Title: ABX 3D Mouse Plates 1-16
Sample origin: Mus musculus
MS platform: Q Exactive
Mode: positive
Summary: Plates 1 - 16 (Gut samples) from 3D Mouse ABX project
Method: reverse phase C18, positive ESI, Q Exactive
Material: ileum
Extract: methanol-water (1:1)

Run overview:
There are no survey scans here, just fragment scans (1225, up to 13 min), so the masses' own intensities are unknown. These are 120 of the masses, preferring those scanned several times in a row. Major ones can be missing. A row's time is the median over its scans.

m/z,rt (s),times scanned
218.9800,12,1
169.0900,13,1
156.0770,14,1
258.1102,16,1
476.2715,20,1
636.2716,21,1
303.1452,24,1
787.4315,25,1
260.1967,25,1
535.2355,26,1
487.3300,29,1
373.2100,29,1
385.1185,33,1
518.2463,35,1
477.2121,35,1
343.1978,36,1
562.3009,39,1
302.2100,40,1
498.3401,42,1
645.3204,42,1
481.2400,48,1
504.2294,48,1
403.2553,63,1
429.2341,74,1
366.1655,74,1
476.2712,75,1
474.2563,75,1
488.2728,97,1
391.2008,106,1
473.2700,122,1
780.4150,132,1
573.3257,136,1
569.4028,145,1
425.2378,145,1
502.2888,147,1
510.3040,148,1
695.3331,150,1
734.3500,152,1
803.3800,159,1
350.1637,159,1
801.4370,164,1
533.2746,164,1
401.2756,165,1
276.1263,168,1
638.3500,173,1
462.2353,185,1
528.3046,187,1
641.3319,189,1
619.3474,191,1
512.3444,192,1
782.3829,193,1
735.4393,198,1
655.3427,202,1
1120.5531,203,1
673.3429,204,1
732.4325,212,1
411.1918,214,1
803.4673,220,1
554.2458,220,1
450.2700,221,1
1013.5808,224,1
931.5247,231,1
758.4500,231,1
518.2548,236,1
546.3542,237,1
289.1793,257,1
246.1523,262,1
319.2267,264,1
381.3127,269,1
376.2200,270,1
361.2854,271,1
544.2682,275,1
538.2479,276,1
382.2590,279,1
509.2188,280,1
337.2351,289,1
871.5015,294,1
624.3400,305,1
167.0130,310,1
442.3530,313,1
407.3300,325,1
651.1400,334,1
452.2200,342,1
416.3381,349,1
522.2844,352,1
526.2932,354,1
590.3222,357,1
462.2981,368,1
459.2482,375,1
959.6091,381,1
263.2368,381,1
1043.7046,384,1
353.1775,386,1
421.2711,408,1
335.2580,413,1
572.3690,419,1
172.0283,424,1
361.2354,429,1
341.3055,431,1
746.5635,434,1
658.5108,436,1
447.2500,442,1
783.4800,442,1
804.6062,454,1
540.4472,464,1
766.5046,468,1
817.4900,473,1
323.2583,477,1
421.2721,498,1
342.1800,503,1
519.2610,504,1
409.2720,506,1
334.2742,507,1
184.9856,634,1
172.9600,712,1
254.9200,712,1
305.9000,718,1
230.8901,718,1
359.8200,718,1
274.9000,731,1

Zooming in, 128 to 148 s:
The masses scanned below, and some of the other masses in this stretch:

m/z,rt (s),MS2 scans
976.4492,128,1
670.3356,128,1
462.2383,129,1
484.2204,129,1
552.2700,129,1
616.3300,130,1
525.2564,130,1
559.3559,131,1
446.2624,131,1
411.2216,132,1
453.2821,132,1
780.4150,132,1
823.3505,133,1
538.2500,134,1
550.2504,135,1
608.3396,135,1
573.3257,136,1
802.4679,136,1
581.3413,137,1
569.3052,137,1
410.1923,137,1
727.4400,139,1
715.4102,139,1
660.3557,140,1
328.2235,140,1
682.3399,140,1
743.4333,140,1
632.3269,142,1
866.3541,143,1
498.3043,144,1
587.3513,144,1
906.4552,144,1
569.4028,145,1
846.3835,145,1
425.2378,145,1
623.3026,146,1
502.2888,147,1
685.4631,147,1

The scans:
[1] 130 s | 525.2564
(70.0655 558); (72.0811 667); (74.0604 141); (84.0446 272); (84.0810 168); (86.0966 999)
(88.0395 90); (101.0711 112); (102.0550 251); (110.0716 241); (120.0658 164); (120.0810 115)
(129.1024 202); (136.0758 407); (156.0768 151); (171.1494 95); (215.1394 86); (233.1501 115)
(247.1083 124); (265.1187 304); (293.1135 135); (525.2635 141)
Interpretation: Tentative composition C24H37N4O9+. This ion alone may not settle the call. Confidence 0.80.
Peak formulas, by exact mass:
  70.0655 C4H8N+
  72.0811 C4H10N+
  74.0604 C3H8NO+
  84.0446 C4H6NO+
  84.0810 C5H10N+
  86.0966 C5H12N+
  88.0395 C3H6NO2+
  101.0711 C4H9N2O+
  102.0550 C4H8NO2+
  110.0716 C5H8N3+
  120.0658 C4H10NO3+
  120.0810 C8H10N+
  136.0758 C8H10NO+
  156.0768 C6H10N3O2+
  171.1494 C9H19N2O+
  215.1394 C10H19N2O3+
  233.1501 C10H21N2O4+
  247.1083 C13H15N2O3+
  265.1187 C13H17N2O4+
  293.1135 C14H17N2O5+

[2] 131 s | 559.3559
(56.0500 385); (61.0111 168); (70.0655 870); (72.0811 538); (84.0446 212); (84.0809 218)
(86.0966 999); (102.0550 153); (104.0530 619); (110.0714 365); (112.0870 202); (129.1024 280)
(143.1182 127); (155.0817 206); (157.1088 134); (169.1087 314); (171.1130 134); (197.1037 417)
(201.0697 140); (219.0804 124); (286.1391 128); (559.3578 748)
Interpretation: Ion C24H47N8O7+, likely [M+H]+ of C24H46N8O7; structure open. This scan alone may not settle the call. Confidence 0.89.
Peak formulas, by exact mass:
  56.0500 C3H6N+
  70.0655 C4H8N+
  72.0811 C4H10N+
  84.0446 C4H6NO+
  84.0809 C5H10N+
  86.0966 C5H12N+
  102.0550 C4H8NO2+
  110.0714 C5H8N3+
  112.0870 C5H10N3+
  143.1182 C7H15N2O+
  155.0817 C7H11N2O2+
  157.1088 C6H13N4O+
  169.1087 C7H13N4O+
  171.1130 C8H15N2O2+
  197.1037 C8H13N4O2+
  201.0697 C16H9+
  219.0804 C16H11O+
  559.3578 precursor

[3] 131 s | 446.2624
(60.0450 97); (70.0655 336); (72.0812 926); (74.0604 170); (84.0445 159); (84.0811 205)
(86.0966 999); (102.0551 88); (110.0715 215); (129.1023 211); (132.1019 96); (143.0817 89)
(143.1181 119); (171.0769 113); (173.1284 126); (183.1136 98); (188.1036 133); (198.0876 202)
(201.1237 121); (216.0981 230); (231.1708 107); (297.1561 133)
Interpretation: Tentative composition C19H36N5O7+. Confidence 0.84.
Peak formulas, by exact mass:
  60.0450 C2H6NO+
  70.0655 C4H8N+
  72.0812 C4H10N+
  74.0604 C3H8NO+
  84.0445 C4H6NO+
  84.0811 C5H10N+
  86.0966 C5H12N+
  102.0551 C4H8NO2+
  110.0715 C5H8N3+
  132.1019 C6H14NO2+
  143.0817 C6H11N2O2+
  143.1181 C7H15N2O+
  171.0769 C7H11N2O3+
  173.1284 C8H17N2O2+
  183.1136 C9H15N2O2+
  188.1036 C7H14N3O3+
  198.0876 C8H12N3O3+
  201.1237 C9H17N2O3+
  216.0981 C8H14N3O4+
  231.1708 C11H23N2O3+
  297.1561 C13H21N4O4+

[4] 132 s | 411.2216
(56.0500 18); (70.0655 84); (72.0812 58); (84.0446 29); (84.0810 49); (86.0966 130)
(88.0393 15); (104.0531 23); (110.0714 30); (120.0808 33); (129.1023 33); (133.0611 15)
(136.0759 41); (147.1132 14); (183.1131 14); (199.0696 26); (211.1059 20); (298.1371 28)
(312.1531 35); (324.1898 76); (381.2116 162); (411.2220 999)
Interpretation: Tentative composition C17H32N4NaO6+. Confidence 0.65.
Peak formulas, by exact mass:
  56.0500 C3H6N+
  70.0655 C4H8N+
  72.0812 C4H10N+
  84.0446 C4H6NO+
  84.0810 C5H10N+
  86.0966 C5H12N+
  88.0393 C3H6NO2+
  110.0714 C5H8N3+
  120.0808 C8H10N+
  133.0611 C4H9N2O3+
  136.0759 C8H10NO+
  147.1132 C6H15N2O2+
  183.1131 C9H15N2O2+
  199.0696 C6H12N2NaO4+
  211.1059 C8H16N2NaO3+
  298.1371 C11H21N3NaO5+
  312.1531 C12H23N3NaO5+
  324.1898 C14H27N3NaO4+
  381.2116 C16H30N4NaO5+
  411.2220 precursor

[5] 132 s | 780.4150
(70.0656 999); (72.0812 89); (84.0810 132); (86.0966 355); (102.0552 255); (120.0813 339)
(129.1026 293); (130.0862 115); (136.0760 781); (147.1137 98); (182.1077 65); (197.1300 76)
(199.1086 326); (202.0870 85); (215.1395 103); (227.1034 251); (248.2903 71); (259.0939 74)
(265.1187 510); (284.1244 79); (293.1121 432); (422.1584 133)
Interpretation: Small ions: 136.0760 C8H10NO+, 130.0862 C6H12NO2+, 120.0813 C8H10N+, 102.0552 C4H8NO2+, 86.0966 C5H12N+, 84.0810 C5H10N+, 72.0812 C4H10N+, 70.0656 C4H8N+. Formula: undetermined. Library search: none.

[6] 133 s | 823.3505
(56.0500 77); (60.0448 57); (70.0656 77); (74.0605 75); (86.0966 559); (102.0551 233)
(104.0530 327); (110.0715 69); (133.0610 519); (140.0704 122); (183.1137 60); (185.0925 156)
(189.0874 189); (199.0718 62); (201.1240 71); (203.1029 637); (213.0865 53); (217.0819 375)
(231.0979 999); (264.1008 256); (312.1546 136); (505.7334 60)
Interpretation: Ion C32H55N8O15S+, likely [M+H]+ of C32H54N8O15S; structure open. Confidence 0.89. Class: Carboxylic acids and derivatives.
Peak formulas, by exact mass:
  56.0500 C3H6N+
  60.0448 C2H6NO+
  70.0656 C4H8N+
  74.0605 C3H8NO+
  86.0966 C5H12N+
  102.0551 C4H8NO2+
  104.0530 C4H10NS+
  110.0715 C5H8N3+
  133.0610 C4H9N2O3+
  140.0704 C7H10NO2+
  189.0874 C7H13N2O4+
  201.1240 C9H17N2O3+
  203.1029 C8H15N2O4+
  213.0865 C9H13N2O4+
  217.0819 C8H13N2O5+

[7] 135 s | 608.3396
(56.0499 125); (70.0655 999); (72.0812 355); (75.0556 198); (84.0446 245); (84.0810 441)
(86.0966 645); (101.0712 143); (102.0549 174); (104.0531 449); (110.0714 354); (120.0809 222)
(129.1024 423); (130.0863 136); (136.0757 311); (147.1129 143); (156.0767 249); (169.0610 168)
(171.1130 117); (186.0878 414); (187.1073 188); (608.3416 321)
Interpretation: Ion C28H46N7O8+, likely [M+H]+ of C28H45N7O8; structure open. Confidence 0.74.
Structure candidates for C28H45N7O8 [M+H]+, most likely first:
  CC(C)CC(NC(=O)C(CCC(N)=O)NC(=O)CN)C(=O)NC(Cc1ccc(O)cc1)C(=O)NC(CCCCN)C(=O)O (in silico) 0.07
  CCC(C)C(NC(=O)C(CCC(N)=O)NC(=O)CN)C(=O)NC(Cc1ccc(O)cc1)C(=O)NC(CCCCN)C(=O)O (in silico) 0.03
  not listed 0.90
Peak formulas, by exact mass:
  56.0499 C3H6N+
  70.0655 C4H8N+
  72.0812 C4H10N+
  75.0556 C2H7N2O+
  84.0446 C4H6NO+
  84.0810 C5H10N+
  86.0966 C5H12N+
  101.0712 C4H9N2O+
  102.0549 C4H8NO2+
  110.0714 C5H8N3+
  120.0809 C8H10N+
  130.0863 C6H12NO2+
  136.0757 C8H10NO+
  147.1129 C6H15N2O2+
  156.0767 C6H10N3O2+
  169.0610 C7H9N2O3+
  171.1130 C8H15N2O2+
  186.0878 C7H12N3O3+
  187.1073 C8H15N2O3+
  608.3416 precursor

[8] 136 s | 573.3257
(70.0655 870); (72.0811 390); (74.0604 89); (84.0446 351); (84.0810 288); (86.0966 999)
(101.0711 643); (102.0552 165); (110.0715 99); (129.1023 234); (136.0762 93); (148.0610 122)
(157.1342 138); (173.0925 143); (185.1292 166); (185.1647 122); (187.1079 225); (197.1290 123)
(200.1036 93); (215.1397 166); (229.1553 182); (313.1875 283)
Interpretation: Ion C25H45N6O9+, likely [M+H]+ of C25H44N6O9; structure open. This scan alone may not settle the call. Confidence 0.72.
Peak formulas, by exact mass:
  70.0655 C4H8N+
  72.0811 C4H10N+
  74.0604 C3H8NO+
  84.0446 C4H6NO+
  84.0810 C5H10N+
  86.0966 C5H12N+
  101.0711 C4H9N2O+
  102.0552 C4H8NO2+
  110.0715 C5H8N3+
  136.0762 C8H10NO+
  148.0610 C5H10NO4+
  157.1342 C8H17N2O+
  173.0925 C7H13N2O3+
  185.1292 C9H17N2O2+
  185.1647 C10H21N2O+
  187.1079 C8H15N2O3+
  197.1290 C10H17N2O2+
  200.1036 C8H14N3O3+
  215.1397 C10H19N2O3+
  229.1553 C11H21N2O3+

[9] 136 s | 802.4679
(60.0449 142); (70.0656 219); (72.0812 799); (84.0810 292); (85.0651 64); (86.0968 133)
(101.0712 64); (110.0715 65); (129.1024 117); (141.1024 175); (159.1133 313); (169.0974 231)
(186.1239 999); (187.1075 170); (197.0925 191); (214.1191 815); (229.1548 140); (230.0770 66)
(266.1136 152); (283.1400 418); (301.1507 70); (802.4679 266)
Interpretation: Small ions: 169.0974 C8H13N2O2+, 159.1133 C7H15N2O2+, 141.1024 C7H13N2O+, 110.0715 C5H8N3+, 101.0712 C4H9N2O+, 86.0968 C5H12N+, 85.0651 C5H9O+, 84.0810 C5H10N+, 72.0812 C4H10N+, 70.0656 C4H8N+, 60.0449 C2H6NO+. Formula: undetermined. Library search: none.

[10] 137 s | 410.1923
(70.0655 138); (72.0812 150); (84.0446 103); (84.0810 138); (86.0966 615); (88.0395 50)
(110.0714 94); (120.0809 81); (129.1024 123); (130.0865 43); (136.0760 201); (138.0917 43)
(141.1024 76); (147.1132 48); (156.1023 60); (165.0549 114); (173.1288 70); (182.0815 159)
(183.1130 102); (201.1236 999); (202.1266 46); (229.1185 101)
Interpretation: Tentatively Asp-Ile-Tyr, CCC(C)C(NC(=O)C(N)CC(=O)O)C(=O)NC(Cc1ccc(O)cc1)C(=O)O or a related isomer (C19H27N3O7, [M+H]+). Confidence 0.52. Class: Polypeptides.
Structure candidates for C19H27N3O7 [M+H]+, most likely first:
  Asp-Ile-Tyr, CCC(C)C(NC(=O)C(N)CC(=O)O)C(=O)NC(Cc1ccc(O)cc1)C(=O)O 0.32
  Asp-Leu-Tyr, CC(C)CC(NC(=O)C(N)CC(=O)O)C(=O)NC(Cc1ccc(O)cc1)C(=O)O 0.08
  not listed 0.60
Peak formulas, by exact mass:
  70.0655 C4H8N+
  72.0812 C4H10N+
  84.0446 C4H6NO+
  84.0810 C5H10N+
  86.0966 C5H12N+
  88.0395 C3H6NO2+
  110.0714 C5H8N3+
  120.0809 C8H10N+
  130.0865 C6H12NO2+
  136.0760 C8H10NO+
  138.0917 C8H12NO+
  141.1024 C7H13N2O+
  147.1132 C6H15N2O2+
  156.1023 C8H14NO2+
  165.0549 C9H9O3+
  173.1288 C8H17N2O2+
  182.0815 C9H12NO3+
  183.1130 C9H15N2O2+
  201.1236 C9H17N2O3+
  229.1185 C10H17N2O4+

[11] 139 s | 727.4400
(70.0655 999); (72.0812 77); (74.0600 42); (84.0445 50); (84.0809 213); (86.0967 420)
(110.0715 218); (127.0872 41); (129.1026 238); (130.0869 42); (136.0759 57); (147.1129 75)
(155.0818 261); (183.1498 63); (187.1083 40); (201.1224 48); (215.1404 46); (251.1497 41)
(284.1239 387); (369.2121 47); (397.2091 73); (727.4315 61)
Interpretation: Small ions: 155.0818 C7H11N2O2+, 147.1129 C6H15N2O2+, 136.0759 C8H10NO+, 110.0715 C5H8N3+, 86.0967 C5H12N+, 84.0809 C5H10N+, 84.0445 C4H6NO+, 72.0812 C4H10N+, 70.0655 C4H8N+. Formula: undetermined. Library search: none.

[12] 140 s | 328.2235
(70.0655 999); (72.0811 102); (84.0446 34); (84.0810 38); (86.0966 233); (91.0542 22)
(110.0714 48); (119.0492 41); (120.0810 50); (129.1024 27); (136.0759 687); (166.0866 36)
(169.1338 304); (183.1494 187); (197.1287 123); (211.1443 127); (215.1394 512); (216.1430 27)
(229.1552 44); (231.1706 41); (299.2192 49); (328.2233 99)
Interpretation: Tentatively Ile-Pro-Val, CCC(C)C(N)C(=O)N1CCCC1C(=O)NC(C(=O)O)C(C)C or a related isomer (C16H29N3O4, [M+H]+). Confidence 0.52.
Peak formulas, by exact mass:
  70.0655 C4H8N+
  72.0811 C4H10N+
  86.0966 C5H12N+
  110.0714 C5H8N3+
  119.0492 C8H7O+
  120.0810 C8H10N+
  136.0759 C8H10NO+
  169.1338 C9H17N2O+
  183.1494 C10H19N2O+
  197.1287 C10H17N2O2+
  211.1443 C11H19N2O2+
  215.1394 C10H19N2O3+
  229.1552 C11H21N2O3+
  231.1706 C11H23N2O3+
  328.2233 precursor

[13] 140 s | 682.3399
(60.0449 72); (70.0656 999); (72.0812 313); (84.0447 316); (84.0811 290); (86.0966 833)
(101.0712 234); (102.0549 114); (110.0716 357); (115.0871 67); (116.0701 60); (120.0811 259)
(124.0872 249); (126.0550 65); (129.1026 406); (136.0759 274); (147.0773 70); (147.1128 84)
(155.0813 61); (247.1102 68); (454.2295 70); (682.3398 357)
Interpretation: Ion C28H49N7NaO11+, likely [M+Na]+ of C28H49N7O11; structure open. Confidence 0.88. Class: Carboxylic acids and derivatives. This ion alone may not settle the call.
Peak formulas, by exact mass:
  60.0449 C2H6NO+
  70.0656 C4H8N+
  72.0812 C4H10N+
  84.0447 C4H6NO+
  84.0811 C5H10N+
  86.0966 C5H12N+
  101.0712 C4H9N2O+
  102.0549 C4H8NO2+
  110.0716 C5H8N3+
  115.0871 C5H11N2O+
  116.0701 C5H10NO2+
  120.0811 C8H10N+
  124.0872 C6H10N3+
  126.0550 C6H8NO2+
  136.0759 C8H10NO+
  147.0773 C5H11N2O3+
  147.1128 C6H15N2O2+
  155.0813 C7H11N2O2+
  247.1102 C16H16NaO+
  682.3398 precursor

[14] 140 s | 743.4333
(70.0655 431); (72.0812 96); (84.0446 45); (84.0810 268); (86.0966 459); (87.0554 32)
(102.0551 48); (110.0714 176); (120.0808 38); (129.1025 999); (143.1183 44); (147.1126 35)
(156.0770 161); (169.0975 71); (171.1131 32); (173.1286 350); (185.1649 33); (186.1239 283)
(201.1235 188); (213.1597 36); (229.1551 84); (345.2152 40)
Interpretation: Small ions: 173.1286 C8H17N2O2+, 169.0975 C8H13N2O2+, 156.0770 C6H10N3O2+, 110.0714 C5H8N3+, 86.0966 C5H12N+, 84.0810 C5H10N+, 72.0812 C4H10N+, 70.0655 C4H8N+. Formula: undetermined. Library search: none.

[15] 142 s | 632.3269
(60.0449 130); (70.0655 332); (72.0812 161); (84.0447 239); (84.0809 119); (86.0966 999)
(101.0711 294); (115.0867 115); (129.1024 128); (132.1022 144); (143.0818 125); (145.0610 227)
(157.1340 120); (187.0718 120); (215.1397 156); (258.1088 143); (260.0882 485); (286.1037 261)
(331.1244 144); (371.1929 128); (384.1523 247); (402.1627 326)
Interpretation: Ion C26H46N7O11+, likely [M+H]+ of C26H45N7O11; structure open. Confidence 0.75.
Peak formulas, by exact mass:
  60.0449 C2H6NO+
  70.0655 C4H8N+
  72.0812 C4H10N+
  84.0447 C4H6NO+
  84.0809 C5H10N+
  86.0966 C5H12N+
  101.0711 C4H9N2O+
  115.0867 C5H11N2O+
  132.1022 C6H14NO2+
  143.0818 C6H11N2O2+
  145.0610 C5H9N2O3+
  157.1340 C8H17N2O+
  187.0718 C7H11N2O4+
  215.1397 C10H19N2O3+
  258.1088 C10H16N3O5+
  260.0882 C9H14N3O6+
  286.1037 C11H16N3O6+
  402.1627 C15H24N5O8+

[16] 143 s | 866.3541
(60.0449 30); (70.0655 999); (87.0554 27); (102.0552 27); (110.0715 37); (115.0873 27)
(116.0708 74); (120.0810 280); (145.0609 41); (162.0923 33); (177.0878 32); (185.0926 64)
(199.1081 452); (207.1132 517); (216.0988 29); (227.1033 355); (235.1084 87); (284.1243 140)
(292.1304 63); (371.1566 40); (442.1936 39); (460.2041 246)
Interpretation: Tentative composition C36H52N9O16+. Confidence 0.89. Class: Polypeptides.
Structure candidates for C36H51N9O16 [M+H]+, most likely first:
  CC(NC(=O)C(CO)NC(=O)CNC(=O)C(CCC(=O)O)NC(=O)C1CCCN1C(=O)C(CC(=O)O)NC(=O)CNC(=O)C(Cc1ccccc1)NC(=O)C(N)CO)C(=O)O (in silico) 0.16
  not listed 0.84
Peak formulas, by exact mass:
  70.0655 C4H8N+
  116.0708 C5H10NO2+
  120.0810 C8H10N+
  145.0609 C5H9N2O3+
  185.0926 C8H13N2O3+
  199.1081 C9H15N2O3+
  207.1132 C11H15N2O2+
  227.1033 C10H15N2O4+
  235.1084 C12H15N2O3+
  284.1243 C12H18N3O5+

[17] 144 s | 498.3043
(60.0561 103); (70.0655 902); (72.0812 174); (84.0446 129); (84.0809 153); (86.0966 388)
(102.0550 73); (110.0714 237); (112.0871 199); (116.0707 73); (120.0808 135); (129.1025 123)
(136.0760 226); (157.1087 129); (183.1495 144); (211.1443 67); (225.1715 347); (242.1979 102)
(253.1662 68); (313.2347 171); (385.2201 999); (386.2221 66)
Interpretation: Small ions: 157.1087 C6H13N4O+, 136.0760 C8H10NO+, 120.0808 C8H10N+, 116.0707 C5H10NO2+, 112.0871 C5H10N3+, 110.0714 C5H8N3+, 102.0550 C4H8NO2+, 86.0966 C5H12N+, 84.0809 C5H10N+, 84.0446 C4H6NO+, 72.0812 C4H10N+, 70.0655 C4H8N+. Formula: undetermined. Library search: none.

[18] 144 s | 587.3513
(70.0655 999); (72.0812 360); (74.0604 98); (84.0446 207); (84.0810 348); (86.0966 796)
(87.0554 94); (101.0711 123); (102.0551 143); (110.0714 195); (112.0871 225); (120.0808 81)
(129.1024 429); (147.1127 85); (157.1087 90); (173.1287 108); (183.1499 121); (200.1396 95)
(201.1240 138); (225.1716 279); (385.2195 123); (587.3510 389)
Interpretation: Ion C25H47N8O8+, likely [M+H]+ of C25H46N8O8; structure open. Confidence 0.86.
Peak formulas, by exact mass:
  70.0655 C4H8N+
  72.0812 C4H10N+
  74.0604 C3H8NO+
  84.0446 C4H6NO+
  84.0810 C5H10N+
  86.0966 C5H12N+
  87.0554 C3H7N2O+
  101.0711 C4H9N2O+
  102.0551 C4H8NO2+
  110.0714 C5H8N3+
  112.0871 C5H10N3+
  120.0808 C8H10N+
  147.1127 C6H15N2O2+
  157.1087 C6H13N4O+
  173.1287 C8H17N2O2+
  183.1499 C10H19N2O+
  200.1396 C9H18N3O2+
  201.1240 C9H17N2O3+
  225.1716 C11H21N4O+
  385.2195 C16H29N6O5+
  587.3510 precursor

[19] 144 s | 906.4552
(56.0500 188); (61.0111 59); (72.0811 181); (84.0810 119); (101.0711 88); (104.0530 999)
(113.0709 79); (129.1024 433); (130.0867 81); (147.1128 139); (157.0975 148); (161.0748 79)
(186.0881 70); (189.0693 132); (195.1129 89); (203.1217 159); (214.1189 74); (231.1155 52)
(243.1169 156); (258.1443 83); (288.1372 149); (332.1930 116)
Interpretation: Small ions: 157.0975 C7H13N2O2+, 147.1128 C6H15N2O2+, 130.0867 C6H12NO2+, 113.0709 C5H9N2O+, 101.0711 C4H9N2O+, 84.0810 C5H10N+, 72.0811 C4H10N+, 56.0500 C3H6N+. Formula: undetermined. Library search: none.

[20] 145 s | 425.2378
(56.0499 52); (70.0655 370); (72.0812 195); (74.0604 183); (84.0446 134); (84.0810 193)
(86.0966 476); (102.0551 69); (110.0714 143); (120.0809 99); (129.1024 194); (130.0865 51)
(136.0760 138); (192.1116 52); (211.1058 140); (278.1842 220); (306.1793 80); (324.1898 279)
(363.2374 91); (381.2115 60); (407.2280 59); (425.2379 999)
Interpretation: Ion C18H34N4NaO6+, likely [M+Na]+ of C18H34N4O6; structure open. Confidence 0.74.
Peak formulas, by exact mass:
  56.0499 C3H6N+
  70.0655 C4H8N+
  72.0812 C4H10N+
  74.0604 C3H8NO+
  84.0446 C4H6NO+
  84.0810 C5H10N+
  86.0966 C5H12N+
  102.0551 C4H8NO2+
  110.0714 C5H8N3+
  120.0809 C8H10N+
  130.0865 C6H12NO2+
  136.0760 C8H10NO+
  192.1116 C8H15N3NaO+
  211.1058 C8H16N2NaO3+
  278.1842 C13H25N3NaO2+
  306.1793 C14H25N3NaO3+
  324.1898 C14H27N3NaO4+
  363.2374 C17H32N4NaO3+
  381.2115 C16H30N4NaO5+
  407.2280 C18H32N4NaO5+
  425.2379 precursor

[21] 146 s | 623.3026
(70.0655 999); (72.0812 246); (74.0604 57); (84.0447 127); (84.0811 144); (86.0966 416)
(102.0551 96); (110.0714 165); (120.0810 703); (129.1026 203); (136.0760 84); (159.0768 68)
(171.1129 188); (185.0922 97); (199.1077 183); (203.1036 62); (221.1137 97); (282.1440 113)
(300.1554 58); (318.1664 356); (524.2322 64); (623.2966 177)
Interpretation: Ion C28H43N6O10+, likely [M+H]+ of C28H42N6O10; structure open. This scan alone may not settle the call. Confidence 0.84.
Peak formulas, by exact mass:
  70.0655 C4H8N+
  72.0812 C4H10N+
  74.0604 C3H8NO+
  84.0447 C4H6NO+
  84.0811 C5H10N+
  86.0966 C5H12N+
  102.0551 C4H8NO2+
  110.0714 C5H8N3+
  120.0810 C8H10N+
  136.0760 C8H10NO+
  159.0768 C6H11N2O3+
  171.1129 C8H15N2O2+
  185.0922 C8H13N2O3+
  199.1077 C9H15N2O3+
  221.1137 C8H17N2O5+
  282.1440 C11H18N6O3+•
  300.1554 C13H22N3O5+
  318.1664 C13H24N3O6+

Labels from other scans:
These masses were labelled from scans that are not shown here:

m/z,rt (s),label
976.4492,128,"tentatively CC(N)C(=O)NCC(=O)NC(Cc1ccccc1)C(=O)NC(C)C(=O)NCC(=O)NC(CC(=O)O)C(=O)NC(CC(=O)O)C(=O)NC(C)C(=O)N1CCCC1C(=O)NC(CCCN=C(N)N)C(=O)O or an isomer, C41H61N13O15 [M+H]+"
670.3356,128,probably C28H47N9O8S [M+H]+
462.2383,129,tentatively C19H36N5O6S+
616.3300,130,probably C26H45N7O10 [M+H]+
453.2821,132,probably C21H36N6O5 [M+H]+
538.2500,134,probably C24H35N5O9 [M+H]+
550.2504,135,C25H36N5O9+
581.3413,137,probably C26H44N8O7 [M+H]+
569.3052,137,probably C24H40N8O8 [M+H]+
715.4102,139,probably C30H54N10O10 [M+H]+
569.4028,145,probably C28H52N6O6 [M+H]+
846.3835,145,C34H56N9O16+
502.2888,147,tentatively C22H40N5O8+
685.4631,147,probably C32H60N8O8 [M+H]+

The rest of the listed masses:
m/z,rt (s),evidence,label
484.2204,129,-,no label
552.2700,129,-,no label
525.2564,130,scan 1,tentatively C24H37N4O9+
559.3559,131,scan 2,probably C24H46N8O7 [M+H]+
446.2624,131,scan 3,tentatively C19H36N5O7+
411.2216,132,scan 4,tentatively C17H32N4NaO6+
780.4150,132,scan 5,no label
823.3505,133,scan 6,probably C32H54N8O15S [M+H]+
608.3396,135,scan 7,probably C28H45N7O8 [M+H]+
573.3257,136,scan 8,probably C25H44N6O9 [M+H]+
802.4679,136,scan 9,no label
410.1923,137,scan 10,"tentatively Asp-Ile-Tyr or an isomer, C19H27N3O7 [M+H]+"
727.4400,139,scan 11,no label
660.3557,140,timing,probably [M+H]+ of the molecule that gives 682.3399 (C28H49N7O11)
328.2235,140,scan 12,"tentatively Ile-Pro-Val or an isomer, C16H29N3O4 [M+H]+"
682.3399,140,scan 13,probably C28H49N7O11 [M+Na]+
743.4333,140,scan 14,no label
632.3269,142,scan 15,probably C26H45N7O11 [M+H]+
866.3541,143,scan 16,tentatively C36H52N9O16+
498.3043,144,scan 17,no label
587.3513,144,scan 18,probably C25H46N8O8 [M+H]+
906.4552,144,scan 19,no label
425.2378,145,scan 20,probably C18H34N4O6 [M+Na]+
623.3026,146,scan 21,probably C28H42N6O10 [M+H]+

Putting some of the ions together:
- At 140 s, 2 masses probably come from one molecule, C28H49N7O11: 682.3399 [M+Na]+ and 660.3557 [M+H]+.